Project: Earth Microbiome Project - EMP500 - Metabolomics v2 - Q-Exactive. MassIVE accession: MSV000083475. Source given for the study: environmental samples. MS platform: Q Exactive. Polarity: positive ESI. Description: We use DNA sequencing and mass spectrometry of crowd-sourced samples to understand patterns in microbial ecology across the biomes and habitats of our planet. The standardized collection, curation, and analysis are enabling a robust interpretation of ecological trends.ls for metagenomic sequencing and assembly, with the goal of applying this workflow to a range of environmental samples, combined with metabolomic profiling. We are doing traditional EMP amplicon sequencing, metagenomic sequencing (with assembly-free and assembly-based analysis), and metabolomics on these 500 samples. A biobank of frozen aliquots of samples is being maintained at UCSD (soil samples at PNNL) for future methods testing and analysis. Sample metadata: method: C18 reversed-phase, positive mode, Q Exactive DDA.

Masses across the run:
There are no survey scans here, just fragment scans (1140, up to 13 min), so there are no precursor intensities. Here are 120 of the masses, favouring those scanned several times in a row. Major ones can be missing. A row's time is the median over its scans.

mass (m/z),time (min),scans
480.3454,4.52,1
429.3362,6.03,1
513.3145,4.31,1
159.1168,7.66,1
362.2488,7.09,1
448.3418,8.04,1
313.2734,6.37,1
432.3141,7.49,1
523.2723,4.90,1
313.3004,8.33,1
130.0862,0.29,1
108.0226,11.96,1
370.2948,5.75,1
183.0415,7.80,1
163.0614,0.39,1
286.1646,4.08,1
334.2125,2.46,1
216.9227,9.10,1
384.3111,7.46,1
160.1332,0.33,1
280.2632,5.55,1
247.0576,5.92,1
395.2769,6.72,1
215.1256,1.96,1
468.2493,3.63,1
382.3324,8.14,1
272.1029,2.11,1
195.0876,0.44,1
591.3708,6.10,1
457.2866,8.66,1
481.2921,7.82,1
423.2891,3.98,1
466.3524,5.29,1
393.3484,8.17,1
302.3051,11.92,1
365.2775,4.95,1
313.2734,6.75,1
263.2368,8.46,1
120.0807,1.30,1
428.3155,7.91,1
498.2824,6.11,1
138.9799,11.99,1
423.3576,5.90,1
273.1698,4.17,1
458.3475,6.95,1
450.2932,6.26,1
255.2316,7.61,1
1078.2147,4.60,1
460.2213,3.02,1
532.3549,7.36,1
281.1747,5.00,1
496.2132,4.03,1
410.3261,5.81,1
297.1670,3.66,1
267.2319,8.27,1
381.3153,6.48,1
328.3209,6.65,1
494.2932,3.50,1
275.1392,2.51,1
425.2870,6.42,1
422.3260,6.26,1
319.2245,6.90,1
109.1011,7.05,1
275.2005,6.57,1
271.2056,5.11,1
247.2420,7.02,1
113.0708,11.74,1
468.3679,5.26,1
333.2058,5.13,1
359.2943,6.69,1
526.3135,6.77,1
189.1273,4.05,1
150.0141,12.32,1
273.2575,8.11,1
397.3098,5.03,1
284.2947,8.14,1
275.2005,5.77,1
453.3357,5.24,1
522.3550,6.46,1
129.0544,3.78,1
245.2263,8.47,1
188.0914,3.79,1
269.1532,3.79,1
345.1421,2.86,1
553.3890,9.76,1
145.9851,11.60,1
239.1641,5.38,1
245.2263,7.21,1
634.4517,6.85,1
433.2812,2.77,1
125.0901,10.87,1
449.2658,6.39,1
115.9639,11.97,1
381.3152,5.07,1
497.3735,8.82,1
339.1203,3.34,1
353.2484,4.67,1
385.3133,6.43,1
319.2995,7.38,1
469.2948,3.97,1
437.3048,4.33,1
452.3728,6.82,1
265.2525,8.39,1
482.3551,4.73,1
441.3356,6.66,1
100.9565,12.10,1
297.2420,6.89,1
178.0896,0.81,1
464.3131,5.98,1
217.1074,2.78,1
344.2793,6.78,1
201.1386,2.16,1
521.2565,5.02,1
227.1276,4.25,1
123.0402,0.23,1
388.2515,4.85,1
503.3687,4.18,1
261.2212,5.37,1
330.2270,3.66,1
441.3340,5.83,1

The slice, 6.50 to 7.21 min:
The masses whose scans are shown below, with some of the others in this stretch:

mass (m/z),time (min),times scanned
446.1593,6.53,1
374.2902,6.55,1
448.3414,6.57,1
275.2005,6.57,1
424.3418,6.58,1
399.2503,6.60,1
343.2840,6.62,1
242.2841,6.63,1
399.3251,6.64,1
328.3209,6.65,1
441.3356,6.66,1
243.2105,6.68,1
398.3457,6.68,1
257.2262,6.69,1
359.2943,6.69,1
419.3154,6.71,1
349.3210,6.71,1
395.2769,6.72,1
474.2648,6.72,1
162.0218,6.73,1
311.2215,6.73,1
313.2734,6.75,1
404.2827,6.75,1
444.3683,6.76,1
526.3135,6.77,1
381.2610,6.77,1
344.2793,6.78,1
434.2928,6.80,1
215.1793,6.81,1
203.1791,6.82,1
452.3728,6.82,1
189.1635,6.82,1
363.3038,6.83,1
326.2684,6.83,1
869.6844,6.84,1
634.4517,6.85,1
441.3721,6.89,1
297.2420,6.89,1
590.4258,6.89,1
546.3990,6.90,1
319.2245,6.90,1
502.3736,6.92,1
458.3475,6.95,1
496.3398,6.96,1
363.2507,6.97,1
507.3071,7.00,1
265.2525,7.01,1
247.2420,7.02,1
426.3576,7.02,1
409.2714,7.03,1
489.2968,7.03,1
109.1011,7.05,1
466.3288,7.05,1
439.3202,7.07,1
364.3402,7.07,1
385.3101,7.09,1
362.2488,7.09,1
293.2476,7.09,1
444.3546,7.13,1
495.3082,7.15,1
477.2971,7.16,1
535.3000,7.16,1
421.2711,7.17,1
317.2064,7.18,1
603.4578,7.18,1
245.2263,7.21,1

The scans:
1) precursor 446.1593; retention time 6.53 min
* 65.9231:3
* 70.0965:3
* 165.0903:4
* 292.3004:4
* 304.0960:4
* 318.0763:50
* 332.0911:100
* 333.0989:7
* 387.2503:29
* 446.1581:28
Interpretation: Candidate ion formulas, none certain: C26H24NO6+ 0.81. If C26H24NO6+: fragments: 332.0911 C20H14NO4+, 318.0763 C19H12NO4+, 165.0903 C10H13O2+.

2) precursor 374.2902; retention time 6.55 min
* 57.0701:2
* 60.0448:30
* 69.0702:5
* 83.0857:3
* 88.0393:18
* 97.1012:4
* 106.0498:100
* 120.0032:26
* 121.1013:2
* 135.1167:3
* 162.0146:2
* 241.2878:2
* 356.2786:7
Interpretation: Level 3: related to the [M+H]+ ion of 3-hydroxyhexadecanoyl serine, CCCCCCCCCCCCCC(O)CC(=O)NC(CO)C(=O)O, with +CH2 (+14.0157 Da). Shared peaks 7, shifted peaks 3. Ion C20H40NO5+, neutral C20H39NO5. Likely change: one more CH2 (methylated form or homolog). The scaffold is a hypothesis.
Assigned peaks:
356.2786 C20H38NO4+ (H2O lost)
135.1167 C10H15+
121.1013 C9H13+
106.0498 C3H8NO3+
97.1012 C7H13+
88.0393 C3H6NO2+
83.0857 C6H11+
69.0702 C5H9+
60.0448 C2H6NO+
57.0701 C4H9+

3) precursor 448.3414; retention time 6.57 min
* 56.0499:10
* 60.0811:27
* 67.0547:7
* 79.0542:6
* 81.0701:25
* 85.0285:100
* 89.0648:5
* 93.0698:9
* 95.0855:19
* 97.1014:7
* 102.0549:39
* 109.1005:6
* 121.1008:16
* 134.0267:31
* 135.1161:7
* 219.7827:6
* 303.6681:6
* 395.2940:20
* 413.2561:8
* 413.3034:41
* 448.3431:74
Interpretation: Tentative composition C27H46NO4+. Likely class: Fatty Acyls.
Assigned peaks:
448.3431 precursor
413.3034 C27H41O3+ (H2O + NH3 lost)
395.2940 C27H39O2+ (2 H2O + NH3 lost)
135.1161 C10H15+
121.1008 C9H13+
109.1005 C8H13+
102.0549 C4H8NO2+
97.1014 C7H13+
95.0855 C7H11+
93.0698 C7H9+
85.0285 C4H5O2+
81.0701 C6H9+
79.0542 C6H7+
67.0547 C5H7+
60.0811 C3H10N+
56.0499 C3H6N+

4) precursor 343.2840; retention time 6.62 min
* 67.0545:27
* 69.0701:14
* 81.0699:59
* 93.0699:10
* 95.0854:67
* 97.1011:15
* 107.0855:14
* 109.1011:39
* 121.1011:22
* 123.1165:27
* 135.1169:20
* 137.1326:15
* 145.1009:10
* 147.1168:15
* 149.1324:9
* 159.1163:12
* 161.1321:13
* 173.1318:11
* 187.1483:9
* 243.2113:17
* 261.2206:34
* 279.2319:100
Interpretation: Likely formula C20H38O4 ([M+H]+, ion C20H39O4+). Likely class: Fatty Acyls.
Assigned peaks:
279.2319 C18H31O2+
261.2206 C18H29O+
243.2113 C18H27+
187.1483 C14H19+
173.1318 C13H17+
161.1321 C12H17+
159.1163 C12H15+
149.1324 C11H17+
147.1168 C11H15+
145.1009 C11H13+
137.1326 C10H17+
135.1169 C10H15+
123.1165 C9H15+
121.1011 C9H13+
109.1011 C8H13+
107.0855 C8H11+
97.1011 C7H13+
95.0854 C7H11+
93.0699 C7H9+
81.0699 C6H9+
69.0701 C5H9+
67.0545 C5H7+

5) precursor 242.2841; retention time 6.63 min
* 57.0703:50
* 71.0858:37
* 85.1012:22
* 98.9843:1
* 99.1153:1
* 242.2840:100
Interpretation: Ion formula C16H36N+; adduct and structure open.
Assigned peaks:
242.2840 precursor
85.1012 C6H13+ (C10H23N lost)
71.0858 C5H11+ (C11H25N lost)
57.0703 C4H9+ (C12H27N lost)

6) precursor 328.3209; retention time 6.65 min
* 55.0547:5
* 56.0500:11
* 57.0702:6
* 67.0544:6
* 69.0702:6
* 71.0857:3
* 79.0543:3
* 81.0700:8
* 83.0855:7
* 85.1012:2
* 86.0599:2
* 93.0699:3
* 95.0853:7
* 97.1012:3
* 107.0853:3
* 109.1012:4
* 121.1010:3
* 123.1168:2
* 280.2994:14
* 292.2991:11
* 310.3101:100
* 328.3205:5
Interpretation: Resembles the [M+H]+ spectrum of SPB 17:1;O2 (m/z 286.2741); the precursor differs by +C3H6. 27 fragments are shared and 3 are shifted. Likely C20H41NO2, observed as [M+H]+. Most simply C3H6 more (longer chain), position undetermined. Treat the relationship as a lead only.
Assigned peaks:
328.3205 precursor
310.3101 C20H40NO+ (H2O lost)
292.2991 C20H38N+ (2 H2O lost)
280.2994 C19H38N+ (CH4O2 lost)
123.1168 C9H15+
121.1010 C9H13+
109.1012 C8H13+
107.0853 C8H11+
97.1012 C7H13+
95.0853 C7H11+
93.0699 C7H9+
86.0599 C4H8NO+
85.1012 C6H13+
83.0855 C6H11+
81.0700 C6H9+
79.0543 C6H7+
71.0857 C5H11+
69.0702 C5H9+
67.0544 C5H7+
57.0702 C4H9+
56.0500 C3H6N+
55.0547 C4H7+

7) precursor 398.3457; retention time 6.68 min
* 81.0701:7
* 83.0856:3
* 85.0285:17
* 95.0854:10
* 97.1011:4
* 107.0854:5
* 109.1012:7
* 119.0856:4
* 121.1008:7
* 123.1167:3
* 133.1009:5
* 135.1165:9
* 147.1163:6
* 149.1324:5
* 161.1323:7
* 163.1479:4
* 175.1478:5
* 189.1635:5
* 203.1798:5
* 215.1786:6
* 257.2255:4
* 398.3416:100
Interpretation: By mass alone: 163.1479 C12H19+, 161.1323 C12H17+, 149.1324 C11H17+, 147.1163 C11H15+, 135.1165 C10H15+, 133.1009 C10H13+, 123.1167 C9H15+, 121.1008 C9H13+, 119.0856 C9H11+, 109.1012 C8H13+, 107.0854 C8H11+, 97.1011 C7H13+, 95.0854 C7H11+, 85.0285 C4H5O2+, 83.0856 C6H11+, 81.0701 C6H9+.

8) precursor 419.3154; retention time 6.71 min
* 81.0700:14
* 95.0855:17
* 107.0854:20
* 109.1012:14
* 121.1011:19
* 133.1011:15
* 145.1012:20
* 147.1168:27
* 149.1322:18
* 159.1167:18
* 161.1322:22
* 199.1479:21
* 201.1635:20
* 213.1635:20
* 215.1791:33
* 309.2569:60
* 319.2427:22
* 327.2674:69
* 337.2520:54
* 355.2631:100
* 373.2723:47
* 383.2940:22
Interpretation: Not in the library, but it fragments like a known compound (CC(CCC(=O)OCCCO)C1CCC2C3CCC4CC(O)CCC4(C)C3CC(=O)C12C) offset by -30.0106 = -CH2O. 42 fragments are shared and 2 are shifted. That gives C26H42O4 ([M+H]+).
Assigned peaks:
383.2940 C26H39O2+ (2 H2O lost)
355.2631 C24H35O2+
337.2520 C24H33O+
327.2674 C23H35O+ (C3H8O3 lost)
319.2427 C24H31+
309.2569 C23H33+
215.1791 C16H23+
213.1635 C16H21+
201.1635 C15H21+
199.1479 C15H19+
161.1322 C12H17+
159.1167 C12H15+
149.1322 C11H17+
147.1168 C11H15+
145.1012 C11H13+
133.1011 C10H13+
121.1011 C9H13+
109.1012 C8H13+
107.0854 C8H11+
95.0855 C7H11+
81.0700 C6H9+

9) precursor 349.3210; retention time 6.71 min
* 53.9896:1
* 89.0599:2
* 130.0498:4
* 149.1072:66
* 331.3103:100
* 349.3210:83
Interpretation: Ion formula C22H41N2O+; adduct and structure open.
Assigned peaks:
349.3210 precursor
331.3103 C22H39N2+ (H2O lost)
149.1072 C9H13N2+
Possible structures (probability):
0.07 CCCCCCCCCCCCCCC1([O-])C=CC2=[N+](C)CCCN21 as [M+H]+
0.05 4-(4,5-dihydro-1H-imidazol-2-yl)nonadeca-3,5-dien-1-ol, CCCCCCCCCCCCCC=CC(=CCCO)C1=NCCN1 as [M+H]+
0.05 CCCCCCCCCCCCCCC1(O)C=CC2=[N+](C)CCCN21 as [M]+
0.03 2-[4-(dodecylamino)-N-ethylanilino]ethanol, CCCCCCCCCCCCNc1ccc(N(CC)CCO)cc1 as [M+H]+
0.80 not listed

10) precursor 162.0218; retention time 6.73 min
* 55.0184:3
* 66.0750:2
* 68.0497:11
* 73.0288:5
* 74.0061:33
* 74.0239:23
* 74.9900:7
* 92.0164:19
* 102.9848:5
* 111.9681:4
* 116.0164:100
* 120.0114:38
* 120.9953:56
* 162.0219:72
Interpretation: Ion formula C5H8NO3S+; adduct and structure open. Likely class: Carboxylic acids and derivatives.
Assigned peaks:
162.0219 precursor
120.9953 C3H5O3S+ (C2H3N lost)
120.0114 C3H6NO2S+ (C2H2O lost)
116.0164 C4H6NOS+ (CH2O2 lost)
102.9848 C3H3O2S+ (C2H5NO lost)
92.0164 C2H6NOS+ (C3H2O2 lost)
74.9900 C2H3OS+ (C3H5NO2 lost)
74.0239 C2H4NO2+ (C3H4OS lost)
74.0061 C2H4NS+ (C3H4O3 lost)
73.0288 C3H5O2+ (C2H3NOS lost)
68.0497 C4H6N+ (CH2O3S lost)

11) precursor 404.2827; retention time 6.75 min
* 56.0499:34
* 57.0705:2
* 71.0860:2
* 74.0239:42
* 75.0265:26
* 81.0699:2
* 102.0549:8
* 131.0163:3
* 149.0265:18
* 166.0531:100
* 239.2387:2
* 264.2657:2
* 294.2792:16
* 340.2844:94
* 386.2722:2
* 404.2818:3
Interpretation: Likely formula C21H41NO4S ([M+H]+, ion C21H42NO4S+). Likely class: Carboxylic acids and derivatives.
Assigned peaks:
404.2818 precursor
340.2844 C20H38NO3+ (CH4OS lost)
294.2792 C19H36NO+ (C2H6O3S lost)
166.0531 C5H12NO3S+
149.0265 C5H9O3S+
102.0549 C4H8NO2+
75.0265 C3H7S+
74.0239 C2H4NO2+
56.0499 C3H6N+
Possible structures for C21H41NO4S [M+H]+ (probability):
0.16 2-(hexadecanoylamino)-4-methylsulfinylbutanoic acid, CCCCCCCCCCCCCCCC(=O)NC(CCS(C)=O)C(=O)O (in silico)
0.84 not listed

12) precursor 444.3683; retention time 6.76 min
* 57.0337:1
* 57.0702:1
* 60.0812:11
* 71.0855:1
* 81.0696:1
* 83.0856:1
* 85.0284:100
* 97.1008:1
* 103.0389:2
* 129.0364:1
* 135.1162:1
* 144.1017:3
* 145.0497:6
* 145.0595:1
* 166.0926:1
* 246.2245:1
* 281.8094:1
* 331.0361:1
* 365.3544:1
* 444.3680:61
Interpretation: Level 3: CAR 18:0;O | C25H49NO5 | [M+H]+. Only the carbons, unsaturation and extra oxygens of the chain are known.
Assigned peaks:
444.3680 precursor
145.0497 C6H9O4+
85.0284 C4H5O2+
60.0812 C3H10N+

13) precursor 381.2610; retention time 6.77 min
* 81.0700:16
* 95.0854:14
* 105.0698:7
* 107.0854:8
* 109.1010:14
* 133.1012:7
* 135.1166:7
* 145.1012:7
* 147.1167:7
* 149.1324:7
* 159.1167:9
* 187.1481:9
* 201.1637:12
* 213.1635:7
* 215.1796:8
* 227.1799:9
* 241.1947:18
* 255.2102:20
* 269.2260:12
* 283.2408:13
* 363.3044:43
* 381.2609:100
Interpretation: Likely formula C20H38O5 ([M+Na]+, ion C20H38NaO5+). This scan alone may not settle the call.
Assigned peaks:
381.2609 precursor
255.2102 C19H27+
241.1947 C18H25+
227.1799 C17H23+
201.1637 C15H21+
187.1481 C14H19+
159.1167 C12H15+
149.1324 C11H17+
147.1167 C11H15+
145.1012 C11H13+
135.1166 C10H15+
133.1012 C10H13+
109.1010 C8H13+
107.0854 C8H11+
105.0698 C8H9+
95.0854 C7H11+
81.0700 C6H9+

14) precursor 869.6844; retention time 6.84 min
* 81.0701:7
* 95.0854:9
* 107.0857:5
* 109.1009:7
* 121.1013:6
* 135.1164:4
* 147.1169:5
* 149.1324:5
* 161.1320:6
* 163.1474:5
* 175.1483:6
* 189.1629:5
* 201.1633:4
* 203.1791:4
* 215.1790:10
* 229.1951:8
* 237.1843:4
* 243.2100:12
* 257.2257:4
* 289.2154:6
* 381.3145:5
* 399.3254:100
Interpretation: Tentative composition C54H93O8+. Likely class: Steroids and steroid derivatives.
Assigned peaks:
399.3254 C27H43O2+
381.3145 C27H41O+
289.2154 C19H29O2+
257.2257 C19H29+
243.2100 C18H27+
237.1843 C15H25O2+
229.1951 C17H25+
215.1790 C16H23+
189.1629 C14H21+
175.1483 C13H19+
163.1474 C12H19+
161.1320 C12H17+
149.1324 C11H17+
147.1169 C11H15+
135.1164 C10H15+
121.1013 C9H13+
109.1009 C8H13+
107.0857 C8H11+
95.0854 C7H11+
81.0701 C6H9+

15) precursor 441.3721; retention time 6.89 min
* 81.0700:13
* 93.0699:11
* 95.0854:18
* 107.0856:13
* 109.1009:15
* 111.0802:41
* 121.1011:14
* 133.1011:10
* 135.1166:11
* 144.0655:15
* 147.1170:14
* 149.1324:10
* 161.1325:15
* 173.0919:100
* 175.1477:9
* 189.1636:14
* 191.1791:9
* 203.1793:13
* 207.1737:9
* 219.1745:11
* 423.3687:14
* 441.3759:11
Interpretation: Ion formula C30H49O2+; adduct and structure open.
Assigned peaks:
441.3759 precursor
219.1745 C15H23O+
207.1737 C14H23O+
203.1793 C15H23+
191.1791 C14H23+
189.1636 C14H21+
175.1477 C13H19+
161.1325 C12H17+
149.1324 C11H17+
147.1170 C11H15+
135.1166 C10H15+
133.1011 C10H13+
121.1011 C9H13+
111.0802 C7H11O+
109.1009 C8H13+
107.0856 C8H11+
95.0854 C7H11+
93.0699 C7H9+
81.0700 C6H9+
Possible structures for C30H48O2 [M+H]+ (probability):
0.20 Soyaspongenol C, CC1(C)C=CC2(C)CCC3(C)C(=CCC4C5(C)CCC(O)C(C)(CO)C5CCC43C)C2C1
0.06 Betulinaldehyde, C=C(C)C1CCC2(C=O)CCC3(C)C(CCC4C5(C)CCC(O)C(C)(C)C5CCC43C)C12
0.04 ursolic aldehyde, CC1CCC2(C=O)CCC3(C)C(=CCC4C5(C)CCC(O)C(C)(C)C5CCC43C)C2C1C
0.03 Oleanolic aldehyde, CC1(C)CCC2(C=O)CCC3(C)C(=CCC4C5(C)CCC(O)C(C)(C)C5CCC43C)C2C1
0.03 22-Hydoxy-2-hopen-1-one, CC(C)(O)C1CCC2(C)C1CCC1(C)C2CCC2C3(C)C(=O)C=CC(C)(C)C3CCC21C
0.64 not listed

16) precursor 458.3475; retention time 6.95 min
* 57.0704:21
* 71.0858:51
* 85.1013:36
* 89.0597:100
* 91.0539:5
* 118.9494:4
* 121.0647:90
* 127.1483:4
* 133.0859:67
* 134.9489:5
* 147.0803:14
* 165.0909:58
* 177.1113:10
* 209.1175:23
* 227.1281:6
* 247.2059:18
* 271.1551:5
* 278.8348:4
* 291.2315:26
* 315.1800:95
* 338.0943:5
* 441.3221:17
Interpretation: Likely formula C25H44O6 ([M+NH4]+, ion C25H48NO6+). Likely class: Benzene and substituted derivatives.
Assigned peaks:
441.3221 C25H45O6+ (NH3 lost)
315.1800 C16H27O6+ (C9H21N lost)
247.2059 C17H27O+
227.1281 C12H19O4+
209.1175 C12H17O3+
165.0909 C10H13O2+
147.0803 C10H11O+
127.1483 C9H19+
121.0647 C8H9O+
91.0539 C7H7+
85.1013 C6H13+
71.0858 C5H11+
57.0704 C4H9+
Possible structures for C25H44O6 [M+NH4]+ (probability):
0.28 CCCCCCC(C)(C)c1ccc(OCCOCCOCCOCCOCCO)cc1
0.14 CCCCCCCCCc1ccc(OCCOCCOCCOCCOCCO)cc1
0.58 not listed

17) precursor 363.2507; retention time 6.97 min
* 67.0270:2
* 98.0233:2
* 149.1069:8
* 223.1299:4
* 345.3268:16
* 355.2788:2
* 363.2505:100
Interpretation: Tentative composition C20H36NaO4+. Another ion of the same compound would help confirm this.

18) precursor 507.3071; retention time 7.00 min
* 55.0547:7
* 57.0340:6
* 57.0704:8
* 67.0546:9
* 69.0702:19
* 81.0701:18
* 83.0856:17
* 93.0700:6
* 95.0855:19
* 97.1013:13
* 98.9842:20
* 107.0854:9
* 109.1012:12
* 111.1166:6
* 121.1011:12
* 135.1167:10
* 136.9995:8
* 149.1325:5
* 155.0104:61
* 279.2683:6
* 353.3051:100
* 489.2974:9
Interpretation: Candidate ion formulas, none certain: C25H48O8P+ 0.71. Top candidate: [M+H]+ of C25H47O8P. If C25H48O8P+: assigned ions: 489.2974 C25H46O7P+, 353.3051 C22H41O3+, 279.2683 C19H35O+, 155.0104 C3H8O5P+, 149.1325 C11H17+, 136.9995 C3H6O4P+, 135.1167 C10H15+, 121.1011 C9H13+, 111.1166 C8H15+, 109.1012 C8H13+, 107.0854 C8H11+, 98.9842 H4O4P+, 97.1013 C7H13+, 95.0855 C7H11+, 93.0700 C7H9+, 83.0856 C6H11+, 81.0701 C6H9+, 69.0702 C5H9+, 67.0546 C5H7+, 57.0704 C4H9+, 57.0340 C3H5O+, 55.0547 C4H7+.

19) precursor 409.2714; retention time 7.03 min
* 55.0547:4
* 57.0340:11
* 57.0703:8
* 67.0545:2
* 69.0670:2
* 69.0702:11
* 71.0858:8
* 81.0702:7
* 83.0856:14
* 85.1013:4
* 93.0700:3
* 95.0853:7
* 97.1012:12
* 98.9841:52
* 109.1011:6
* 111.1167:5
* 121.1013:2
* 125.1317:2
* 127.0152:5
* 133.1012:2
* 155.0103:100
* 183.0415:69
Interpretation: Tentative composition C20H42O6P+.
Assigned peaks:
183.0415 C5H12O5P+
155.0103 C3H8O5P+
127.0152 C2H8O4P+
111.1167 C8H15+
109.1011 C8H13+
98.9841 H4O4P+
97.1012 C7H13+
95.0853 C7H11+
83.0856 C6H11+
81.0702 C6H9+
71.0858 C5H11+
69.0702 C5H9+
57.0703 C4H9+
57.0340 C3H5O+
55.0547 C4H7+

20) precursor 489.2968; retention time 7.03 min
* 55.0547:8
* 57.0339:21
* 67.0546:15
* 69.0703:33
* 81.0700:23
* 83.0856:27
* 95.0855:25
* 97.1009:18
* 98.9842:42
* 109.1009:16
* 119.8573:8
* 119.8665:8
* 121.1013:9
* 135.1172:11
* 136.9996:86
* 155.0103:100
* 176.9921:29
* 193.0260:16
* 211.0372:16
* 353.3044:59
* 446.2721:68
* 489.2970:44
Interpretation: By mass alone: 135.1172 C10H15+, 121.1013 C9H13+, 109.1009 C8H13+, 97.1009 C7H13+, 95.0855 C7H11+, 83.0856 C6H11+, 81.0700 C6H9+, 69.0703 C5H9+, 67.0546 C5H7+, 57.0339 C3H5O+.

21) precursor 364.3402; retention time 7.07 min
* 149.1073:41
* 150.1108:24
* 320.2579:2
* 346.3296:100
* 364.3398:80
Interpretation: Ion formula C23H43N2O+; adduct and structure open. What was isolated is the M+1 isotope of that ion.

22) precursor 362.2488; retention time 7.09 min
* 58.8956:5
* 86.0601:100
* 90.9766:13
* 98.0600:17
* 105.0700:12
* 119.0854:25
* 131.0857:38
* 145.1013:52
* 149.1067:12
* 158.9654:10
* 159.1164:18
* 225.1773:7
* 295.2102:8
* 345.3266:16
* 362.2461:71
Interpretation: By mass alone: 159.1164 C12H15+, 149.1067 C9H13N2+, 145.1013 C11H13+, 131.0857 C10H11+, 119.0854 C9H11+, 105.0700 C8H9+, 98.0600 C5H8NO+, 86.0601 C4H8NO+. Candidate ion formulas, none certain: C25H32NO+ 0.24.

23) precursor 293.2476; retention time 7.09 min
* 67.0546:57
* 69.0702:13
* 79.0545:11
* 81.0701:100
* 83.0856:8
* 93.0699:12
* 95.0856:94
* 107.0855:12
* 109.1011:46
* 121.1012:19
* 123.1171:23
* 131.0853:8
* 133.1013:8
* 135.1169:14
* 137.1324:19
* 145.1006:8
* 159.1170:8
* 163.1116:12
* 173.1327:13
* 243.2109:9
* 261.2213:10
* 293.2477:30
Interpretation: Tentatively the lipid FA 18:3 methyl ester (C19H32O2, [M+H]+).
Assigned peaks:
293.2477 precursor
261.2213 C18H29O+ (CH4O lost)
243.2109 C18H27+
163.1116 C11H15O+ (C8H18O lost)
159.1170 C12H15+
145.1006 C11H13+
137.1324 C10H17+ (C9H16O2 lost)
135.1169 C10H15+ (C9H18O2 lost)
133.1013 C10H13+ (C9H20O2 lost)
131.0853 C10H11+
123.1171 C9H15+ (C10H18O2 lost)
121.1012 C9H13+ (C10H20O2 lost)
109.1011 C8H13+ (C11H20O2 lost)
107.0855 C8H11+ (C11H22O2 lost)
95.0856 C7H11+ (C12H22O2 lost)
93.0699 C7H9+
83.0856 C6H11+
81.0701 C6H9+
79.0545 C6H7+
69.0702 C5H9+
67.0546 C5H7+

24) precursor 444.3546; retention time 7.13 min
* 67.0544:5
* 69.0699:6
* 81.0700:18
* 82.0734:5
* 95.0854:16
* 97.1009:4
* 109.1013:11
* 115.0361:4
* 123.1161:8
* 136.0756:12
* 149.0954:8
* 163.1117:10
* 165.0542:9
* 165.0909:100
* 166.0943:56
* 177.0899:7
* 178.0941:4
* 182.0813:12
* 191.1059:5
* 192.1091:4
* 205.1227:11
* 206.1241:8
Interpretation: Ion formula C29H47O3+; adduct and structure open. Likely class: Prenol lipids. What was isolated is the M+1 isotope of that ion.

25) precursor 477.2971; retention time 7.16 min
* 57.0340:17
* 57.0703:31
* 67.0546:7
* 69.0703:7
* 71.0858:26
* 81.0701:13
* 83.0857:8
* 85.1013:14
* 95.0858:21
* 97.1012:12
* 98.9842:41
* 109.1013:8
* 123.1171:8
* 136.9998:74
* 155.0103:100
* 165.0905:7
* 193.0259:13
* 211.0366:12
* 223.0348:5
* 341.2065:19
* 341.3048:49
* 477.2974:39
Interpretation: Tentative composition C29H42NaO4+. Another ion of the same compound would help confirm this.
Assigned peaks:
477.2974 precursor
211.0366 C11H8NaO3+
193.0259 C11H6NaO2+
165.0905 C10H13O2+
123.1171 C9H15+
109.1013 C8H13+
97.1012 C7H13+
95.0858 C7H11+
85.1013 C6H13+
83.0857 C6H11+
81.0701 C6H9+
71.0858 C5H11+
69.0703 C5H9+
67.0546 C5H7+
57.0703 C4H9+
57.0340 C3H5O+

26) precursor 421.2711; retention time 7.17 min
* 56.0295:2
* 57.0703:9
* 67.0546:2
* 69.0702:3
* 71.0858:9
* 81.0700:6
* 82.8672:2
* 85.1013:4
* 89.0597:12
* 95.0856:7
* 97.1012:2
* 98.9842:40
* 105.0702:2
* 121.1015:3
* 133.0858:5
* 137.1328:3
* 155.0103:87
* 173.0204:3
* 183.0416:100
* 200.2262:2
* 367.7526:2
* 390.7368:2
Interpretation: Tentative composition C21H42O6P+.
Assigned peaks:
183.0416 C5H12O5P+
155.0103 C3H8O5P+
98.9842 H4O4P+
95.0856 C7H11+
81.0700 C6H9+
71.0858 C5H11+
57.0703 C4H9+

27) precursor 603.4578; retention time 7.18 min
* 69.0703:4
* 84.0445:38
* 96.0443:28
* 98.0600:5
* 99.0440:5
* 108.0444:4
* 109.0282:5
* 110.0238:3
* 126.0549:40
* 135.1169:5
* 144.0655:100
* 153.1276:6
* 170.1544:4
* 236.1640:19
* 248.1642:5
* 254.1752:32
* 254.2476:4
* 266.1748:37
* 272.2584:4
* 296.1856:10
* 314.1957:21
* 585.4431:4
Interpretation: Tentative composition C32H63N2O8+.
Assigned peaks:
314.1957 C16H28NO5+
296.1856 C16H26NO4+
266.1748 C15H24NO3+
254.1752 C14H24NO3+
248.1642 C15H22NO2+
236.1640 C14H22NO2+
170.1544 C10H20NO+
153.1276 C10H17O+
144.0655 C6H10NO3+
135.1169 C10H15+
126.0549 C6H8NO2+
109.0282 C6H5O2+
108.0444 C6H6NO+
99.0440 C5H7O2+
98.0600 C5H8NO+
96.0443 C5H6NO+
84.0445 C4H6NO+
69.0703 C5H9+

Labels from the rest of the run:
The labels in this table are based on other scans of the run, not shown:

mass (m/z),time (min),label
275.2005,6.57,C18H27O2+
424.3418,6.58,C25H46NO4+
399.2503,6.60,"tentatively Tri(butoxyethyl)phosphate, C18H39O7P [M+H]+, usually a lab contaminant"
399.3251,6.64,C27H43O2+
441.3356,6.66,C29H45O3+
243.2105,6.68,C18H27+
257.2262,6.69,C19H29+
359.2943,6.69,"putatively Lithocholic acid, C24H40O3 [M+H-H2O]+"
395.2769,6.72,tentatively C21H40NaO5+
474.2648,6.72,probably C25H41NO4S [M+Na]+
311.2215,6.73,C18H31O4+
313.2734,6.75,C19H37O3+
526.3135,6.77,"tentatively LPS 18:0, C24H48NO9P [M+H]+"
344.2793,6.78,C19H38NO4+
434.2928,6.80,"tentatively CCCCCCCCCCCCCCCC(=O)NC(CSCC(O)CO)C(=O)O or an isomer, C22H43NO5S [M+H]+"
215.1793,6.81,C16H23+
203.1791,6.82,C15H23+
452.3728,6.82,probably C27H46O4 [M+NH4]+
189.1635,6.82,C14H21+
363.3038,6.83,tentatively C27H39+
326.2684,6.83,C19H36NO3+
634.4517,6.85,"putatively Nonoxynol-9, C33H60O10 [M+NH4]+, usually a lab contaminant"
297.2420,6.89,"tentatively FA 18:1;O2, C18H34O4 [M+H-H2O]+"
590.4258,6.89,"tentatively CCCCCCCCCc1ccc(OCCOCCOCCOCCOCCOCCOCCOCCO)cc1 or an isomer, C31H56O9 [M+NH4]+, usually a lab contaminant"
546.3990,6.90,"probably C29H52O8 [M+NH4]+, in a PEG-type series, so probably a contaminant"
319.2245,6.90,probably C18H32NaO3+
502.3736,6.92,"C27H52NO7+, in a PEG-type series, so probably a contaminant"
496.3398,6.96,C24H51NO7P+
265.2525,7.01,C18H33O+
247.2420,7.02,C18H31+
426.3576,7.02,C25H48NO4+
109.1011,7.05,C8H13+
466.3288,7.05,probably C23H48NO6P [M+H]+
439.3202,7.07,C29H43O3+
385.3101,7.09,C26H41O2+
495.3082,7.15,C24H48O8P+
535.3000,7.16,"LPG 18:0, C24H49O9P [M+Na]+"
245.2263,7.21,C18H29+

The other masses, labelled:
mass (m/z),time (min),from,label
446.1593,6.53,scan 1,not assigned
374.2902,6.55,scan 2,probably C20H39NO5 [M+H]+
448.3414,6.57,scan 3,tentatively C27H46NO4+
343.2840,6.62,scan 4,probably C20H38O4 [M+H]+
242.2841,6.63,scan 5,C16H36N+
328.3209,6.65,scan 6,probably C20H41NO2 [M+H]+
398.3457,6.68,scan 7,not assigned
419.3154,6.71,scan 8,probably C26H42O4 [M+H]+
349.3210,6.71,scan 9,C22H41N2O+
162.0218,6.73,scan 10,C5H8NO3S+
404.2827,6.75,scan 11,probably C21H41NO4S [M+H]+
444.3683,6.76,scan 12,"CAR 18:0;O, C25H49NO5 [M+H]+"
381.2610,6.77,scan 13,probably C20H38O5 [M+Na]+
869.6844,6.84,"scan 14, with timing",probably [2M+H]+ of the molecule that gives 452.3728 (C27H46O4)
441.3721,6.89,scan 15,C30H49O2+
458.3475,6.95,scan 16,"probably C25H44O6 [M+NH4]+, in a PEG-type series, so probably a contaminant"
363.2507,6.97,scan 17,tentatively C20H36NaO4+
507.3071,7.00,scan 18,not assigned
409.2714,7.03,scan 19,tentatively C20H42O6P+
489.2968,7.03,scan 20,not assigned
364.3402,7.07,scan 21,perhaps an isotope peak of C23H43N2O+
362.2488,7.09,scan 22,not assigned
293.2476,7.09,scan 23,"tentatively FA 18:3 methyl ester, C19H32O2 [M+H]+"
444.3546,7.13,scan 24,perhaps an isotope peak of C29H47O3+
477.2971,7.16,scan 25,tentatively C29H42NaO4+
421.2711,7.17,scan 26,tentatively C21H42O6P+
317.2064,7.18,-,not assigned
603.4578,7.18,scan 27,tentatively C32H63N2O8+

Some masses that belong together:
- At 6.82 min, 2 masses probably come from one molecule, C27H46O4: 452.3728 [M+NH4]+ and 869.6844 [2M+H]+.